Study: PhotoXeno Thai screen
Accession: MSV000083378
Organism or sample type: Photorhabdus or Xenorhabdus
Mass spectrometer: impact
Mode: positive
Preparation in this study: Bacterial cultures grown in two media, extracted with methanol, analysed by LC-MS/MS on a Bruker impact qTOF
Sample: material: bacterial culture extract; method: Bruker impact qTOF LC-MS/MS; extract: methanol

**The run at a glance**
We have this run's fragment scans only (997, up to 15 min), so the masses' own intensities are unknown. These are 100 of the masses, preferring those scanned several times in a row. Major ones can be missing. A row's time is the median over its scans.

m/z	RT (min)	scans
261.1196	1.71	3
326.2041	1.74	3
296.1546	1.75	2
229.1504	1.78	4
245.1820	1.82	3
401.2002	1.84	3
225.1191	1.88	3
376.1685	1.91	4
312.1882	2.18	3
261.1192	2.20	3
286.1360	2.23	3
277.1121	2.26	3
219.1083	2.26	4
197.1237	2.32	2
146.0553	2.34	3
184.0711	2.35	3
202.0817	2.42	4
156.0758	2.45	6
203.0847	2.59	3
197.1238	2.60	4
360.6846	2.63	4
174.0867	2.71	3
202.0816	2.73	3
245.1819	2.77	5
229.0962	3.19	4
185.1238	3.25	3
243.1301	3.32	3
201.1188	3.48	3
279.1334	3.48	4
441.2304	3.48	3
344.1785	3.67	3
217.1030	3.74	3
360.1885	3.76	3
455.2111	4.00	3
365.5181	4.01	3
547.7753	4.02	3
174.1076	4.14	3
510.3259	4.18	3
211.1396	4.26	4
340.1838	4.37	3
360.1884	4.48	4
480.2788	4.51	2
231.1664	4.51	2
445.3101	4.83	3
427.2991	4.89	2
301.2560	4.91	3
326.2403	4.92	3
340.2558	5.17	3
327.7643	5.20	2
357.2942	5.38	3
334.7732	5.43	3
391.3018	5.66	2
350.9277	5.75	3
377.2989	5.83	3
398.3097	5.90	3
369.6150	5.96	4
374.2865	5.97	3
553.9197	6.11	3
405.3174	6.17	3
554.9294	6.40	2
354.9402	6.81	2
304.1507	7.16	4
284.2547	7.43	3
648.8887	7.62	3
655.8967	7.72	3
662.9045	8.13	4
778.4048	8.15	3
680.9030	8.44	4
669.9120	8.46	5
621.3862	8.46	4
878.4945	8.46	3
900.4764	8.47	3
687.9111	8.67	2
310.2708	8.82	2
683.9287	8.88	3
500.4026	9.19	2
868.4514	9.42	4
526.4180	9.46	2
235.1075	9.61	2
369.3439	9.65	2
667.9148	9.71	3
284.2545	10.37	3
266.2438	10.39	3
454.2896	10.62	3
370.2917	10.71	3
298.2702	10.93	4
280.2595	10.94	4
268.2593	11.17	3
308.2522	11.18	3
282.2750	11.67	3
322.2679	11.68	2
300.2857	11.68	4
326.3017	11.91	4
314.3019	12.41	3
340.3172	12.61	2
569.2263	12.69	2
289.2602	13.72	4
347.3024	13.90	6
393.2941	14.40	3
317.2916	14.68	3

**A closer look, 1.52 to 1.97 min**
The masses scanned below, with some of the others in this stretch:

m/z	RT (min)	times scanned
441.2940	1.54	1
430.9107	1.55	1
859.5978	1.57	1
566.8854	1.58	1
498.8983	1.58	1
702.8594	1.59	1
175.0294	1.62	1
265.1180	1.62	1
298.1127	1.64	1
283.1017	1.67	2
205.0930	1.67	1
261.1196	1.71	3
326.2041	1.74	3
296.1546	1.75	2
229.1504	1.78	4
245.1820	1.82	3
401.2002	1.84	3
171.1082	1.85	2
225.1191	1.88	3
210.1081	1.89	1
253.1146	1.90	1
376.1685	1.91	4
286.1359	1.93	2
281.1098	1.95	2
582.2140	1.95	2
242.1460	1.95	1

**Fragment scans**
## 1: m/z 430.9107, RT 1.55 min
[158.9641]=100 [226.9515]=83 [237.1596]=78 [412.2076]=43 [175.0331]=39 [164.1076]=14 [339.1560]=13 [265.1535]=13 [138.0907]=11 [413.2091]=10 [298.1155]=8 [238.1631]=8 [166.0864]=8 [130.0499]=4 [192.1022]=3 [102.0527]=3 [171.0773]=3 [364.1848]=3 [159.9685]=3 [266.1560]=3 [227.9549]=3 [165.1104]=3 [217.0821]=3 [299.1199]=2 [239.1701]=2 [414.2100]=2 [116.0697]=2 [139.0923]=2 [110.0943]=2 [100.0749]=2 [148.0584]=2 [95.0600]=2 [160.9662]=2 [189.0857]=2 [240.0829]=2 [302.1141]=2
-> Likely salt cluster ion. This scan alone may not settle the call. Confidence 0.74.

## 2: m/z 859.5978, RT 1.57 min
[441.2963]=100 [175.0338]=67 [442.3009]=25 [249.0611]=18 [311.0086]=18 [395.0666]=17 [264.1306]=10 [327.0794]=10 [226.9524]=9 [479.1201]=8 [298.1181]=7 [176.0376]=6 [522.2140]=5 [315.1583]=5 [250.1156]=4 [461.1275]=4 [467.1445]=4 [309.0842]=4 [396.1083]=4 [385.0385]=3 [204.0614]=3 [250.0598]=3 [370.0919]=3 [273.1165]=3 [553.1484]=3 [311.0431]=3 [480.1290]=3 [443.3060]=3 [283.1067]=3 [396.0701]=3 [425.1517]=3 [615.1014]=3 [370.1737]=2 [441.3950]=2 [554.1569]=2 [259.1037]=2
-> Ion formula C52H84NaO8+; adduct and structure open. This scan alone may not settle the call. Confidence 0.93.
Fragment ions: 175.0338: C8H8NaO3+; 249.0611: C9H13O8+

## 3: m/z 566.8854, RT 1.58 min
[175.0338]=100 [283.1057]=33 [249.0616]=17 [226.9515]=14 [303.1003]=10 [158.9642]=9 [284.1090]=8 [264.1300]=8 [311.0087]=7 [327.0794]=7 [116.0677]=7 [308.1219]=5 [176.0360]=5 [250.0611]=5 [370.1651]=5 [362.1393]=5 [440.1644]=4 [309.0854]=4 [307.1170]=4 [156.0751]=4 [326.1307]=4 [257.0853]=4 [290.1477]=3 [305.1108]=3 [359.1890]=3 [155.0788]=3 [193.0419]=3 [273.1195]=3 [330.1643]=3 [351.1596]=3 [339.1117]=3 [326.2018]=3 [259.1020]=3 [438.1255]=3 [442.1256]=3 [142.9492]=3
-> Likely salt cluster ion. This scan alone may not settle the call. Confidence 0.55.

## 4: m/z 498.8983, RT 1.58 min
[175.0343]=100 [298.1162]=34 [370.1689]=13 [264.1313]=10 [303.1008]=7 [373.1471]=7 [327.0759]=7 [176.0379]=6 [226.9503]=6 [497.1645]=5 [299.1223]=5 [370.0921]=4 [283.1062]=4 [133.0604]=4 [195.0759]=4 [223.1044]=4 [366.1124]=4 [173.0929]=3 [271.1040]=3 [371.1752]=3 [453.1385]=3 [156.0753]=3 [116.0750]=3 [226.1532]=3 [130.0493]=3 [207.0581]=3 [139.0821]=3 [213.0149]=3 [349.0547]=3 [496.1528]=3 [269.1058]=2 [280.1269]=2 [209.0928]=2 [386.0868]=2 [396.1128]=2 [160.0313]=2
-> Likely salt cluster ion. This scan alone may not settle the call. Confidence 0.78.

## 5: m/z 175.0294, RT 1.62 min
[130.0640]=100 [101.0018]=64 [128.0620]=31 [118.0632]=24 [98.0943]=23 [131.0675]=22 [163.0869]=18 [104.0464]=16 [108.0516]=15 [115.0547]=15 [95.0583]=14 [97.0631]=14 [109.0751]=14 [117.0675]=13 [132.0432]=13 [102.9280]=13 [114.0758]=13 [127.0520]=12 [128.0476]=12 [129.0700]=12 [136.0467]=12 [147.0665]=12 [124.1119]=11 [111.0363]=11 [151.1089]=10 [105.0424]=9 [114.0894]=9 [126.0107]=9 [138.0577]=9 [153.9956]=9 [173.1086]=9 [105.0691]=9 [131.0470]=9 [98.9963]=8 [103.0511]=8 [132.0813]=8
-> Unknown.

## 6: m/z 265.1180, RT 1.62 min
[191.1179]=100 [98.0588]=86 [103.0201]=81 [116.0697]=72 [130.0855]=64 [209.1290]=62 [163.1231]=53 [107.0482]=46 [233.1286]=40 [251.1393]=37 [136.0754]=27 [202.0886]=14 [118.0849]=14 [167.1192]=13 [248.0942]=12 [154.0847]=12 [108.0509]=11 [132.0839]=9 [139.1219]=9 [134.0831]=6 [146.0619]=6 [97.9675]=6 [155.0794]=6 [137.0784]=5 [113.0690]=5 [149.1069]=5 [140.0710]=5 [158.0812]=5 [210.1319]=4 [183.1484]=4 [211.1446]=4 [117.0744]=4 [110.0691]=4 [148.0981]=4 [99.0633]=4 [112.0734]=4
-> Ion formula probably C10H21N2O4S+. This scan alone may not settle the call. Confidence 0.66.
Fragment ions: 97.9675: C3NOS+; 98.0588: C5H8NO+; 103.0201: C4H7OS+; 107.0482: C7H7O+; 113.0690: C5H9N2O+; 116.0697: C5H10NO2+; 118.0849: C5H12NO2+; 130.0855: C6H12NO2+; 132.0839: C6H14NS+; 136.0754: C8H10NO+; 139.1219: C8H15N2+; 140.0710: C7H10NO2+; 146.0619: C6H12NOS+; 149.1069: C9H13N2+; 154.0847: C8H12NO2+; 155.0794: C7H11N2O2+; 158.0812: C7H12NO3+; 163.1231: C10H15N2+; 183.1484: C10H19N2O+ (H2O3S lost); 191.1179: C8H19N2OS+ (C2H2O3 lost); 202.0886: C9H16NO2S+ (CH5NO2 lost); 209.1290: C8H21N2O2S+ (C2O2 lost); 248.0942: C10H18NO4S+ (NH3 lost)

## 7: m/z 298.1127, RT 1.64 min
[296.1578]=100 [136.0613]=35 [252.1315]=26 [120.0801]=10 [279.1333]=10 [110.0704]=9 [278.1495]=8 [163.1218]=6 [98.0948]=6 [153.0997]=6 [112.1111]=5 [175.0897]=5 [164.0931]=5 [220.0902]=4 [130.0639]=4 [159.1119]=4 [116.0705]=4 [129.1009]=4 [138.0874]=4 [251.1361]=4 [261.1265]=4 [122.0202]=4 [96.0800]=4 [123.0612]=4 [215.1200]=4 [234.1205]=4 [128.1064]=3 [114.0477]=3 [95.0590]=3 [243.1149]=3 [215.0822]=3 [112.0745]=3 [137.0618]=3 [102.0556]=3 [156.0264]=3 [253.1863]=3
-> Ion formula C11H16N5O5+; adduct and structure open. This scan alone may not settle the call. Some main peaks are unassigned, so the spectrum may be mixed.

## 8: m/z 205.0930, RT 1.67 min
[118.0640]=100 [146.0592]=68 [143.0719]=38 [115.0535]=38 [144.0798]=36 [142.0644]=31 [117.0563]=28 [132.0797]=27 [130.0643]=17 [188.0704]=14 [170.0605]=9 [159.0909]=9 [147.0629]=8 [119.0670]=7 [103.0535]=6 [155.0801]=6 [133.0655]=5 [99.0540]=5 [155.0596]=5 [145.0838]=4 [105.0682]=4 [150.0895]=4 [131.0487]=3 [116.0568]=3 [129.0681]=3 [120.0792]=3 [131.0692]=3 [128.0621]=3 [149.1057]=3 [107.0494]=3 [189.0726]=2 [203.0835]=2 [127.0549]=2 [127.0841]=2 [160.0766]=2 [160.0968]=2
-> Likely Tryptophan, NC(Cc1c[nH]c2ccccc12)C(=O)O (C11H12N2O2, [M+H]+). Confidence 0.71.
Chance of each structure for C11H12N2O2 [M+H]+: Tryptophan, NC(Cc1c[nH]c2ccccc12)C(=O)O (0.71); not listed (0.29)
Fragment ions: 99.0540: C4H7N2O+; 103.0535: C8H7+; 115.0535: C9H7+ (C2H6N2O2 lost); 118.0640: C8H8N+ from *c1c[nH]c2ccccc12; 130.0643: C9H8N+ indolylmethyl (quinolinium); 132.0797: C9H10N+ from *Cc1c[nH]c2ccccc12; 133.0655: C9H9O+ (C2H4N2O lost); 142.0644: C10H8N+ (CH5NO2 lost); 144.0798: C10H10N+ (CH3NO2 lost); 146.0592: C9H8NO+ (C2H5NO lost); 155.0596: C10H7N2+; 155.0801: C7H11N2O2+ (C4H2 lost); 159.0909: C10H11N2+ tryptophan immonium; 170.0605: C11H8NO+ (H2O + NH3 lost); 188.0704: C11H10NO2+ (NH3 lost)

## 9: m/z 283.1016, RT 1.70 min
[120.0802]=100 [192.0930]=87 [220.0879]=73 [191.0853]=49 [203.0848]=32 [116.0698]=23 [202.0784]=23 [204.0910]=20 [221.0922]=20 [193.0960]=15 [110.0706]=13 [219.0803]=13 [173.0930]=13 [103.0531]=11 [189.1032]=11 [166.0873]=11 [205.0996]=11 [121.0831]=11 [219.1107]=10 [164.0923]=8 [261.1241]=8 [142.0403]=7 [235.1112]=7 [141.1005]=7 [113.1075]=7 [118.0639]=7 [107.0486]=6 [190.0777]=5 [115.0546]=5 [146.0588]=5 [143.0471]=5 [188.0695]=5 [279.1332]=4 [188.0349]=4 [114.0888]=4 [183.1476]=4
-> Ion formula C14H16N2NaO3+; adduct and structure open. Another ion of the same compound would help confirm this.

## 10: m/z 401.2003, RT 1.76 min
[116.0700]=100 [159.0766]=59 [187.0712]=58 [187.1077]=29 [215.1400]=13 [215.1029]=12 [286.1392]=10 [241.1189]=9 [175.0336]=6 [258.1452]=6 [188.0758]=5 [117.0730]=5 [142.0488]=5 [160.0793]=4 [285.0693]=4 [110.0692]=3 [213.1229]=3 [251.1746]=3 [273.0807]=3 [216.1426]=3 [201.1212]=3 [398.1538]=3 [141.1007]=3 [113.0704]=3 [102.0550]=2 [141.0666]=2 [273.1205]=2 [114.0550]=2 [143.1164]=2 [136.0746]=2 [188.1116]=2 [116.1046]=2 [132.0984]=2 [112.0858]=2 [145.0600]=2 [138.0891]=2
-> C17H29N4O7+; most likely C17H28N4O7 as [M+H]+. No structure assigned. Confidence 0.93.
Fragment ions: 116.0700: C5H10NO2+; 142.0488: C6H8NO3+; 159.0766: C6H11N2O3+; 175.0336: C5H7N2O5+; 187.0712: C7H11N2O4+; 187.1077: C8H15N2O3+; 286.1392: C12H20N3O5+

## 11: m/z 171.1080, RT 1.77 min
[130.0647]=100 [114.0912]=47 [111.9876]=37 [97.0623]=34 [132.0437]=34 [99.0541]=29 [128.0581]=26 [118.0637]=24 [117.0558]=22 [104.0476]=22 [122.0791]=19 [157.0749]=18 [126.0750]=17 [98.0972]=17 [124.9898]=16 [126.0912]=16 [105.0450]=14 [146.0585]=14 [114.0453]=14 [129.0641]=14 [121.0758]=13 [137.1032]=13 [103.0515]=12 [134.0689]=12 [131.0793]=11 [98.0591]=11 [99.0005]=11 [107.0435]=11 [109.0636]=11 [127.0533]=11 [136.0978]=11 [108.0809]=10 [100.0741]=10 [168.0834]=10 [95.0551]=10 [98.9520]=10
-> Low-mass fragments fit 98.0972 C6H12N+.

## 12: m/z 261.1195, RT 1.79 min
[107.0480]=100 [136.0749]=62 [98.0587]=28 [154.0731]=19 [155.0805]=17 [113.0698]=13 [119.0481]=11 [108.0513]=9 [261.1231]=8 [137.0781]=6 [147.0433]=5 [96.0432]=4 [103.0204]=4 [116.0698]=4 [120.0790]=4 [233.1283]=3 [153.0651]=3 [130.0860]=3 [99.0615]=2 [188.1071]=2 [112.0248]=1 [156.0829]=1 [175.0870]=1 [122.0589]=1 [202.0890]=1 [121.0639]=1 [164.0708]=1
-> [M+H]+ of C14H16N2O3; probably cyclo(tyrosyl-prolyl), O=C1NC(Cc2ccc(O)cc2)C(=O)N2CCCC12 or a near isomer. Confidence 0.87.
Fragment ions: 96.0432: C5H6NO+; 98.0587: C5H8NO+; 107.0480: C7H7O+; 113.0698: C5H9N2O+; 119.0481: C8H7O+; 136.0749: C8H10NO+; 147.0433: C9H7O2+; 155.0805: C7H11N2O2+; 261.1231: precursor

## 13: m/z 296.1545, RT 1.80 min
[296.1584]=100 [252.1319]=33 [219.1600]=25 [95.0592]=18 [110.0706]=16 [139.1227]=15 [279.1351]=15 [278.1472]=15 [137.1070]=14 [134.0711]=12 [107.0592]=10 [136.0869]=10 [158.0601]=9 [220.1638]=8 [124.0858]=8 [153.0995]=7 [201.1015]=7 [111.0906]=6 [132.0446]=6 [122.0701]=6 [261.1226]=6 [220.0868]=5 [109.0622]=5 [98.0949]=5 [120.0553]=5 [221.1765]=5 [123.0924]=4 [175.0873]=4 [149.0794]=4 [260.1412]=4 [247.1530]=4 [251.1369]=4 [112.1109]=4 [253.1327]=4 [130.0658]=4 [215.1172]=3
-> Low-mass fragments fit 139.1227 C8H15N2+, 137.1070 C8H13N2+, 123.0924 C7H11N2+, 112.1109 C7H14N+, 98.0949 C6H12N+.

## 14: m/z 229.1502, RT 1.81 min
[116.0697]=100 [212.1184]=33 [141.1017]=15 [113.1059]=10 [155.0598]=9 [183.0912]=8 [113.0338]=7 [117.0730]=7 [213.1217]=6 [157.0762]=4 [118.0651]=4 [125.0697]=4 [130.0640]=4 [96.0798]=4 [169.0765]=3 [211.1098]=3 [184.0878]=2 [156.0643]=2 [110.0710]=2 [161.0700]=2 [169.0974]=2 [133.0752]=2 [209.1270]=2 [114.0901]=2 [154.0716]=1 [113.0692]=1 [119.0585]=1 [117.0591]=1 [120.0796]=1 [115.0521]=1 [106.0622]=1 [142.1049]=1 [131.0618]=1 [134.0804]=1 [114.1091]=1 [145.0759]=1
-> Not annotated.

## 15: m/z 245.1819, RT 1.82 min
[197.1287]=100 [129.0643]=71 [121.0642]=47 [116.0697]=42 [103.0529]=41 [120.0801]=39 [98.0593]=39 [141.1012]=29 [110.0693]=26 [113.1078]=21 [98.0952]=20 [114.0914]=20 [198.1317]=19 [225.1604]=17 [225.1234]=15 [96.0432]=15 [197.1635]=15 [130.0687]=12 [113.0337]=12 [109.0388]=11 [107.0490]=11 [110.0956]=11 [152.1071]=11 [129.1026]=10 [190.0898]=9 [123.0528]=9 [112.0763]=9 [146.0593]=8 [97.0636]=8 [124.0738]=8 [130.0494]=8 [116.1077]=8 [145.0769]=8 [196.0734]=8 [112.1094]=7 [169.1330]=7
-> Low-mass fragments fit 113.1078 C6H13N2+, 98.0952 C6H12N+. Tentative formulas, best first: C12H25N2O3+, score 0.17.

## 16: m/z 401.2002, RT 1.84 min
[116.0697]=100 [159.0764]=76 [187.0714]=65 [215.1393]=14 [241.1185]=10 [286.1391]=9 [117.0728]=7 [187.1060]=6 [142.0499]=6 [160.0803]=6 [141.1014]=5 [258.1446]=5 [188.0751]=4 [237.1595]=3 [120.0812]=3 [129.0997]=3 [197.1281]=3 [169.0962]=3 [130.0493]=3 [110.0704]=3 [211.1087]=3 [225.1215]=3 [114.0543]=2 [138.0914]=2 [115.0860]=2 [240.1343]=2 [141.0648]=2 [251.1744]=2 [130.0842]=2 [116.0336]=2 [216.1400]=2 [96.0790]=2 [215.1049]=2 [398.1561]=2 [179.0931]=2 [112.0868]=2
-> C17H29N4O7+; most likely C17H28N4O7 as [M+H]+. No structure assigned. Confidence 0.94.
Fragment ions: 116.0697: C5H10NO2+; 141.1014: C7H13N2O+; 142.0499: C6H8NO3+; 159.0764: C6H11N2O3+; 187.0714: C7H11N2O4+; 187.1060: C8H15N2O3+; 286.1391: C12H20N3O5+

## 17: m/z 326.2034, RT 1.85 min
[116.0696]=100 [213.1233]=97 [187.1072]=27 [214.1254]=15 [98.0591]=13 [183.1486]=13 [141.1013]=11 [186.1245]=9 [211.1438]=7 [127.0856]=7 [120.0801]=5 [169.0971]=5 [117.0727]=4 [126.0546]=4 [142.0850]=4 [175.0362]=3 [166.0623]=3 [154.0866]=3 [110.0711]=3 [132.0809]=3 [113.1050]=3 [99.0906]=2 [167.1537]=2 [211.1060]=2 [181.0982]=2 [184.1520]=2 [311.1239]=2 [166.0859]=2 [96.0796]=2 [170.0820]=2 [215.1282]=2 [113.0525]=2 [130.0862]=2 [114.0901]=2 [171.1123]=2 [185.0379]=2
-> [M+H]+ of C16H27N3O4; a weak lead is Ile-Pro-Pro, CCC(C)C(N)C(=O)N1CCCC1C(=O)N1CCCC1C(=O)O or something close to it. Confidence 0.52.
Chance of each structure for C16H27N3O4 [M+H]+: Ile-Pro-Pro, CCC(C)C(N)C(=O)N1CCCC1C(=O)N1CCCC1C(=O)O (0.38); Leu-Pro-Pro, CC(C)CC(N)C(=O)N1CCCC1C(=O)N1CCCC1C(=O)O (0.30); not listed (0.32)
Fragment ions: 98.0591: C5H8NO+; 116.0696: C5H10NO2+; 120.0801: C8H10N+; 126.0546: C6H8NO2+; 127.0856: C6H11N2O+; 141.1013: C7H13N2O+; 169.0971: C8H13N2O2+; 183.1486: C10H19N2O+; 187.1072: C8H15N2O3+; 211.1438: C11H19N2O2+; 213.1233: C10H17N2O3+

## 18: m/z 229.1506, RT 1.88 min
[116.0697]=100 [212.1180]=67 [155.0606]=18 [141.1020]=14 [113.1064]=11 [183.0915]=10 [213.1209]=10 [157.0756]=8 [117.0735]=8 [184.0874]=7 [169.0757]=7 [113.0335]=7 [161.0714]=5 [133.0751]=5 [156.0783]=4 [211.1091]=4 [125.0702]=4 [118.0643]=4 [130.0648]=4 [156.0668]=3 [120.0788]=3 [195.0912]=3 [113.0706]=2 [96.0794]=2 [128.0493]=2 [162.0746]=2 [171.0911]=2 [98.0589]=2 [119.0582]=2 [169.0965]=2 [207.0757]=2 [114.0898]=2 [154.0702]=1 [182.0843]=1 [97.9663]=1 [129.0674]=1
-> Not annotated.

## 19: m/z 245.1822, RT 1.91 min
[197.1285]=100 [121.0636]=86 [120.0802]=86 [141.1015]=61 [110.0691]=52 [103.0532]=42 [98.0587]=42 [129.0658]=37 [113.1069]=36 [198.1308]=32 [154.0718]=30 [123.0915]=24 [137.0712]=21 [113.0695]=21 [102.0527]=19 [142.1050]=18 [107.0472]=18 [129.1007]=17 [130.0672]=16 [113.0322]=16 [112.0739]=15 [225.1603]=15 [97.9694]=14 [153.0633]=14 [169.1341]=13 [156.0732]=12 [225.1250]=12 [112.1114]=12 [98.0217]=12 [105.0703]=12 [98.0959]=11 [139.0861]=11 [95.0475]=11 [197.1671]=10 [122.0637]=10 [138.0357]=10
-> Low-mass fragments fit 102.0527 C4H8NO2+. Tentative formulas, best first: C12H25N2O3+, score 0.11.

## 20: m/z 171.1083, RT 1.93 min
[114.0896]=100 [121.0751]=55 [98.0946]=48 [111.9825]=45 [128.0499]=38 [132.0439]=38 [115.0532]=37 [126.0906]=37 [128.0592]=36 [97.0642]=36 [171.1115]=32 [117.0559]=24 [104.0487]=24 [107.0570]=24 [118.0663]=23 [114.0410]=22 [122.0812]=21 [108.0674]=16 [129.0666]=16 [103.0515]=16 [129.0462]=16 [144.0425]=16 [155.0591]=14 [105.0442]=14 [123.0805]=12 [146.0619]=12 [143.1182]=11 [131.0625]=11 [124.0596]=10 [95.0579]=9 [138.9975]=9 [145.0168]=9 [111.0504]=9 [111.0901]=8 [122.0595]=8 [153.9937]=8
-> No confident match or formula.

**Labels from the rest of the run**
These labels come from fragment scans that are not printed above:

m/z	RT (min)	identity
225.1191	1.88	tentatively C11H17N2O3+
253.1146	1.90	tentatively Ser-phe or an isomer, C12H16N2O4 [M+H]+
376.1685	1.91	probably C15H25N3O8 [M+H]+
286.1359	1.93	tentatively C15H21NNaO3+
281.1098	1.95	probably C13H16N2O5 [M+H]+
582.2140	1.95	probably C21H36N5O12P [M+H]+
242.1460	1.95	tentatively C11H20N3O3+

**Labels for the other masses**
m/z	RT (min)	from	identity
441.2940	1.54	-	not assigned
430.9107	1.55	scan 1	probably a salt cluster ion
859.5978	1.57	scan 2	probably C52H84NaO8+
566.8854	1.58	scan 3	probably a salt cluster ion
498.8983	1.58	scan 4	probably a salt cluster ion
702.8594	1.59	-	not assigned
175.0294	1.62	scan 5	not assigned
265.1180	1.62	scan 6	tentatively C10H21N2O4S+
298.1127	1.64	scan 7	probably C11H16N5O5+ (the spectrum may be mixed)
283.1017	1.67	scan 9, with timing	probably [M+Na]+ of the molecule that gives 261.1196 (likely cyclo(tyrosyl-prolyl) or an isomer)
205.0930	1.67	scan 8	likely Tryptophan, C11H12N2O2 [M+H]+
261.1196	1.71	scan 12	likely cyclo(tyrosyl-prolyl) or an isomer, C14H16N2O3 [M+H]+
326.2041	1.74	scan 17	tentatively Ile-Pro-Pro or an isomer, C16H27N3O4 [M+H]+
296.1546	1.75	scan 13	not assigned
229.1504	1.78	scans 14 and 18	not assigned
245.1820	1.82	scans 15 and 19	not assigned
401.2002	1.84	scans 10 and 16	probably C17H28N4O7 [M+H]+
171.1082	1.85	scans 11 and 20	not assigned
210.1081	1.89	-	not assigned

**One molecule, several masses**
- At 1.71 min, 2 masses probably come from one molecule, likely cyclo(tyrosyl-prolyl) or an isomer (C14H16N2O3): 261.1196 [M+H]+ and 283.1017 [M+Na]+.